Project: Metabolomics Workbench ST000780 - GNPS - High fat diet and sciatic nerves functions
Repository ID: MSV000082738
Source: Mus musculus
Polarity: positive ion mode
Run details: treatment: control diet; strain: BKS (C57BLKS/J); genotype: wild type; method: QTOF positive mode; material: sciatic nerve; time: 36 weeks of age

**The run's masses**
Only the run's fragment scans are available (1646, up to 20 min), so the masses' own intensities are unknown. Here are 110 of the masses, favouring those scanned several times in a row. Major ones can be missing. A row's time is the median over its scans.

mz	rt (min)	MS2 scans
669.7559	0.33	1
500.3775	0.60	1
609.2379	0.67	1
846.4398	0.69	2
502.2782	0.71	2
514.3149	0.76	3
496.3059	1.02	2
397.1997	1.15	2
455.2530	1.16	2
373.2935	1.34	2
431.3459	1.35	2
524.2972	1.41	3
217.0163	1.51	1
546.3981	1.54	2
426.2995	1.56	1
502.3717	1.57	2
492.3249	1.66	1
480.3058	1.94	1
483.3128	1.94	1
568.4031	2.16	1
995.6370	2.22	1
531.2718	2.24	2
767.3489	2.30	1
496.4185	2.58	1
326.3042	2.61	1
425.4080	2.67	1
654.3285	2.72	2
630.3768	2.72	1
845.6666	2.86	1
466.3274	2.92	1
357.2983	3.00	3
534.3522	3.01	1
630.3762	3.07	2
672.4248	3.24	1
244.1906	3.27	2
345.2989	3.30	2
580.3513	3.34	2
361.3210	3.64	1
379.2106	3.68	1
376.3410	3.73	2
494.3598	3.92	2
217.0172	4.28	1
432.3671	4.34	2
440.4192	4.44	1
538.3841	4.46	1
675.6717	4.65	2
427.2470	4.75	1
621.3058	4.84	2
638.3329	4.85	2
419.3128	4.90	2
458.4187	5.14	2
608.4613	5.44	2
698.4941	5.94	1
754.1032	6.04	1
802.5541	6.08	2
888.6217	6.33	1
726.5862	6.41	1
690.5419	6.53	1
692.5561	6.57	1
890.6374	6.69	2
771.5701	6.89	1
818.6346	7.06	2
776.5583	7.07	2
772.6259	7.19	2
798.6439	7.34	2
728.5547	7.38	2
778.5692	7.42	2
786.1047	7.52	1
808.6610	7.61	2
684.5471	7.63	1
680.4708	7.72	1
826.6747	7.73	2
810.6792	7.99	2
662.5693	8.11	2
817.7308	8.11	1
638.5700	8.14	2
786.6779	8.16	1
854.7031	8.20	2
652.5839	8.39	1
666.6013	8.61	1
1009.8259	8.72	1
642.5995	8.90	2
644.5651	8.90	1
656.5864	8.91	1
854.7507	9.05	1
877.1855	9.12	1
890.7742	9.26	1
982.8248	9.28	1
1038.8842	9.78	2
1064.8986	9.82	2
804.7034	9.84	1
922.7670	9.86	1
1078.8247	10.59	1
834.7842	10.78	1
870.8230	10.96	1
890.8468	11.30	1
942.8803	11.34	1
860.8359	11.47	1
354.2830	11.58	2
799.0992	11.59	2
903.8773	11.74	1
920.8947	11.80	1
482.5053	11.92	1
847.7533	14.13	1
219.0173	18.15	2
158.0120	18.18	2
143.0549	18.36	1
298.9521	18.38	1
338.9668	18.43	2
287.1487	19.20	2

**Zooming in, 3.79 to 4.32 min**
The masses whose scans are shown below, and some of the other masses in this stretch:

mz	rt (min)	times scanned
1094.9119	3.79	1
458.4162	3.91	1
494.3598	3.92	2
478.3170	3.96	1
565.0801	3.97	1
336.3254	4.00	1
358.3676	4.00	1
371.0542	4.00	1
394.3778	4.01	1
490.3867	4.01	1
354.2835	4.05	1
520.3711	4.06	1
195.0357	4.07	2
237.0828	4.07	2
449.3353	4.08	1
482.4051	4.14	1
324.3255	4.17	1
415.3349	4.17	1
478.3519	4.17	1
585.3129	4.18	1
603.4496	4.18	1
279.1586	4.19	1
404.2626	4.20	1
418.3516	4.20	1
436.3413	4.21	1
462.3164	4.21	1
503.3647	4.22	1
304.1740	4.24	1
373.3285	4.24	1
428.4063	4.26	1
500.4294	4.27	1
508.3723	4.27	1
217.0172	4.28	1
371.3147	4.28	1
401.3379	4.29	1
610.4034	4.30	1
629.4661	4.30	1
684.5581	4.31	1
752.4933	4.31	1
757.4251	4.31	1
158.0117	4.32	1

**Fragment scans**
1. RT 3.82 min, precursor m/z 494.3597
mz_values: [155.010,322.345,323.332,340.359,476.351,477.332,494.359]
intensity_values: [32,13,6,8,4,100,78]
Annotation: A weak lead: LPE O-20:1, C25H52NO6P, [M+H]+. Confidence 0.59.
Peaks:
  155.010 C3H8O5P+
  322.345 C22H44N+
  323.332 C22H43O+
  340.359 C22H46NO+
  476.351 C25H51NO5P+ (loss of H2O)
  477.332 C25H50O6P+ (loss of NH3)
  494.359 precursor

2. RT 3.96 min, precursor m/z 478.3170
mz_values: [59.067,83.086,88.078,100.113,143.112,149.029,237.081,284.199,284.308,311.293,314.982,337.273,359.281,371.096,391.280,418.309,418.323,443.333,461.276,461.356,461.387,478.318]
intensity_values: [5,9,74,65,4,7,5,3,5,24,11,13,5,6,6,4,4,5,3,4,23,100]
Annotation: Fragments with one fitting formula: 100.113 C6H14N+, 83.086 C6H11+.

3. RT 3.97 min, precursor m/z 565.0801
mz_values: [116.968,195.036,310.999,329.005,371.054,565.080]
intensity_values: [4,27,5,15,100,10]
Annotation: Tentative formulas, best first: C16H27N2O16P2+ 0.23; C27H22N2O8PS+ 0.13.

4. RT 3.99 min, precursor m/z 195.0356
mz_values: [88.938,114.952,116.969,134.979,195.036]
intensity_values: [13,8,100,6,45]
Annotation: Reads as inorganic or metal-containing ion. Confidence 0.80.

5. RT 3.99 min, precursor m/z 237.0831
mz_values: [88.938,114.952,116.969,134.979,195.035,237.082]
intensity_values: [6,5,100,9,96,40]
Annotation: Reads as inorganic or metal-containing ion. Confidence 0.93.

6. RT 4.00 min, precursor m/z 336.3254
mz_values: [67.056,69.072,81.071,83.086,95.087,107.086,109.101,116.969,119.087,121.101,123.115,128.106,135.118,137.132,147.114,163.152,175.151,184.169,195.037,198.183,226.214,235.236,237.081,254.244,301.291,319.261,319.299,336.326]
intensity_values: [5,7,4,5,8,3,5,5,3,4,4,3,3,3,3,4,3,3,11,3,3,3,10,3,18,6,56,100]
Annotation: Best ion formula, uncertain: C22H42NO+. Confidence 0.80.
Peaks:
  81.071 C6H9+
  83.086 C6H11+
  95.087 C7H11+
  107.086 C8H11+
  109.101 C8H13+
  119.087 C9H11+
  121.101 C9H13+
  128.106 C7H14NO+
  135.118 C10H15+
  137.132 C10H17+
  184.169 C11H22NO+
  301.291 C22H37+ (loss of H2O + NH3)
  319.299 C22H39O+ (loss of NH3)
  336.326 precursor

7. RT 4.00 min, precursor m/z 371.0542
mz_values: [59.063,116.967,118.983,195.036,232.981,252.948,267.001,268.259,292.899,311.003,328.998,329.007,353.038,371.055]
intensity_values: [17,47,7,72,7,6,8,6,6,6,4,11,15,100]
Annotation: Reads as metal adduct ion. A better scan would help confirm this. Confidence 0.69.

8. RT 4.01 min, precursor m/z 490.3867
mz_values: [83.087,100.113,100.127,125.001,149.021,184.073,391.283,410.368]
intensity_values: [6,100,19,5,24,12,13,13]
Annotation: Ion C30H52NO4+, likely [M+H]+ of C30H51NO4; structure open. Confidence 0.83. Likely class: Steroids and steroid derivatives. A better scan would help confirm this.
Peaks:
  100.113 C6H14N+
  391.283 C24H39O4+ (loss of C6H13N)

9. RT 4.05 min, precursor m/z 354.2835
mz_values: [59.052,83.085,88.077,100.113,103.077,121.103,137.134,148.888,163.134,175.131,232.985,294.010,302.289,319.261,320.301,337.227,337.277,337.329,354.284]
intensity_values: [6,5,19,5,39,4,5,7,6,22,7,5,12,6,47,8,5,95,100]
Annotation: Best ion formula, uncertain: C17H40NO6+. This spectrum alone may not be enough to confirm it.

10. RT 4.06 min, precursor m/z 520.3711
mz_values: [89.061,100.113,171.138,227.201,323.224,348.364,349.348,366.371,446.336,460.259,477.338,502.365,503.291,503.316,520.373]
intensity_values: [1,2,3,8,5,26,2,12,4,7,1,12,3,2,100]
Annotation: Likely the lipid LPC O-19:2 (C27H54NO6P, [M+H]+). Confidence 0.76.
Peaks:
  100.113 C6H14N+
  171.138 C10H19O2+
  227.201 C14H27O2+
  348.364 C24H46N+
  349.348 C24H45O+
  366.371 C24H48NO+
  446.336 C24H49NO4P+ (loss of C3H6O2)
  502.365 C27H53NO5P+ (loss of H2O)
  520.373 precursor

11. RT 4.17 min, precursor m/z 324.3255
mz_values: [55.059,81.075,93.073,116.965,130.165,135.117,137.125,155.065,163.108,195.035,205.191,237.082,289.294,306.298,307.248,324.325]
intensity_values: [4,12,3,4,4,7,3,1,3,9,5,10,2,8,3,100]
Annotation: Ion formula C21H42NO+; adduct and structure open. A better scan would help confirm this.

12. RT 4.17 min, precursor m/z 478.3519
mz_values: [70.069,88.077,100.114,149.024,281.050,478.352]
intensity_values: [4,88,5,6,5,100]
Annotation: Best ion formula, uncertain: C28H48NO5+. A better scan would help confirm this.

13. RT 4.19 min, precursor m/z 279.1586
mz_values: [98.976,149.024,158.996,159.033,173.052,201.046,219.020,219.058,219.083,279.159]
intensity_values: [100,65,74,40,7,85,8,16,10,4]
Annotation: Likely calcium adduct ion: CaC10H27N2O4+. Confidence 0.73.

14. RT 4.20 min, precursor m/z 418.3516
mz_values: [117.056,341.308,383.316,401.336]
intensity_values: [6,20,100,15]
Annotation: Ion C23H48NO5+, likely [M+NH4]+ of C23H44O5; structure open. Confidence 0.97. Likely class: Glycerolipids.
Peaks:
  117.056 C5H9O3+
  341.308 C21H41O3+ (loss of C2H7NO2)
  383.316 C23H43O4+ (loss of H2O + NH3)

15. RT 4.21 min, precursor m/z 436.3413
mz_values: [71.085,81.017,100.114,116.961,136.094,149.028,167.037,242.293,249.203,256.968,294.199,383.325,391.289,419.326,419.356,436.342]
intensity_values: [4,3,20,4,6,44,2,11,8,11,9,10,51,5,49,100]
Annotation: Best ion formula, uncertain: C26H46NO4+. A better scan would help confirm this. Much of the strong signal is not assigned to this ion.

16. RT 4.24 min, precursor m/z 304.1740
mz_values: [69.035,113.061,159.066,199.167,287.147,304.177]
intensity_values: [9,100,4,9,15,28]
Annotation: [M+NH4]+ of C14H22O6; a weak lead is C=C(C)C(=O)OCCOCCOCCOC(=O)C(=C)C or something close to it. Confidence 0.52. Likely class: Carboxylic acids and derivatives.
Structure candidates for C14H22O6 [M+NH4]+, most likely first:
  C=C(C)C(=O)OCCOCCOCCOC(=O)C(=C)C (0.46)
  none of these (0.54)
Peaks:
  113.061 C6H9O2+
  159.066 C7H11O4+
  287.147 C14H23O6+ (loss of NH3)
  304.177 precursor

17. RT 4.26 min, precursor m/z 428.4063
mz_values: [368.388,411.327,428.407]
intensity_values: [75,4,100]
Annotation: Best ion formula, uncertain: C26H54NO3+. A better scan would help confirm this. Confidence 0.70.
Peaks:
  368.388 C24H50NO+ (loss of C2H4O2)
  428.407 precursor

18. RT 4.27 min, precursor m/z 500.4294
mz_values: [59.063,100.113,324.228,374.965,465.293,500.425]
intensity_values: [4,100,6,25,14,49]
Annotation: Best ion formula, uncertain: C29H58NO5+. A better scan would help confirm this. Confidence 0.77.
Peaks:
  100.113 C6H14N+
  500.425 precursor

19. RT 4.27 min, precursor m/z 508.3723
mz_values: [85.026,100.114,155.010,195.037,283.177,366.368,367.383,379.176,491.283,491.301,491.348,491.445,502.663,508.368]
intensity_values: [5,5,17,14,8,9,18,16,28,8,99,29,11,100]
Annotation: Neutral losses: NH3 to 491.348. Tentative formulas, best first: C26H55NO6P+ 0.56. Assuming C26H55NO6P+: peaks explained: 491.348 C26H52O6P+, 155.010 C3H8O5P+.

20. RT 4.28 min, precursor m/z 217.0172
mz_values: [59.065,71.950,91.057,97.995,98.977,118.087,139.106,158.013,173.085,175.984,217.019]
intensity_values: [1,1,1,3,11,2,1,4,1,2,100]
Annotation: Likely iron adduct ion: FeC10H11NO+. Confidence 0.55.

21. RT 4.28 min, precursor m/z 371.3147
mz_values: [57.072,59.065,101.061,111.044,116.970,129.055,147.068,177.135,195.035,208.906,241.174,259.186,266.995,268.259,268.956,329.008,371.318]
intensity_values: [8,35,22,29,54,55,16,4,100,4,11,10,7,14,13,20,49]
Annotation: Ion formula C22H43O4+; adduct and structure open.

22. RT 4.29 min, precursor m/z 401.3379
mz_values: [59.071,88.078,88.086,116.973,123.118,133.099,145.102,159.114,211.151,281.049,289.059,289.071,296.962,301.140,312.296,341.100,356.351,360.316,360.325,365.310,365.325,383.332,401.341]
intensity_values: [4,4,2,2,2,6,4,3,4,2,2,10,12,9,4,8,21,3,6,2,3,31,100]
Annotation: Ion C27H45O2+, likely [M+H]+ of C27H44O2; structure open.

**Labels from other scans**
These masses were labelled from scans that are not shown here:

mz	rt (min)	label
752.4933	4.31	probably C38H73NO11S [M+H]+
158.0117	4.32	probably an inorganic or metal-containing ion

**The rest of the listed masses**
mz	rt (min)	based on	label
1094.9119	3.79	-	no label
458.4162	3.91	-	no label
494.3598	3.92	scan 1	tentatively LPE O-20:1, C25H52NO6P [M+H]+
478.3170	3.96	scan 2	no label
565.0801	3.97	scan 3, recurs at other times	no label (perhaps background, or a peak's tail)
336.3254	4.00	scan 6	tentatively C22H42NO+
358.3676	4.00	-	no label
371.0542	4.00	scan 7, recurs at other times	probably a metal adduct ion (perhaps background, or a peak's tail)
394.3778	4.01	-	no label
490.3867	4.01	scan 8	probably C30H51NO4 [M+H]+
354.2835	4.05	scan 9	tentatively C17H40NO6+
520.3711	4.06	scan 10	likely LPC O-19:2, C27H54NO6P [M+H]+
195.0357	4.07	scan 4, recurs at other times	probably an inorganic or metal-containing ion (perhaps background, or a peak's tail)
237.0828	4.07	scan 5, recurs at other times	probably an inorganic or metal-containing ion (perhaps background, or a peak's tail)
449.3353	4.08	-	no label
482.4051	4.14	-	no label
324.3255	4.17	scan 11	probably C21H42NO+
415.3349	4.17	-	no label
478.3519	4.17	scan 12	tentatively C28H48NO5+
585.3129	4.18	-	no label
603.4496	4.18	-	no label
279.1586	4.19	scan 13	probably a calcium adduct ion
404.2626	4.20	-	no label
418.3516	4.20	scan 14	probably C23H44O5 [M+NH4]+
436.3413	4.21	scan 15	tentatively C26H46NO4+ (the spectrum may be mixed)
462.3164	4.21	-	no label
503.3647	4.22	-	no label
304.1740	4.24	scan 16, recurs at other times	tentatively C=C(C)C(=O)OCCOCCOCCOC(=O)C(=C)C or an isomer, C14H22O6 [M+NH4]+, usually a lab contaminant (perhaps background, or a peak's tail)
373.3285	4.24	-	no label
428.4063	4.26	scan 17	tentatively C26H54NO3+
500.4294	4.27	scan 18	tentatively C29H58NO5+
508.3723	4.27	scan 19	no label
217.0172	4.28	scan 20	probably an iron adduct ion
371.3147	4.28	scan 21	probably C22H43O4+
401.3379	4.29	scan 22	probably C27H44O2 [M+H]+
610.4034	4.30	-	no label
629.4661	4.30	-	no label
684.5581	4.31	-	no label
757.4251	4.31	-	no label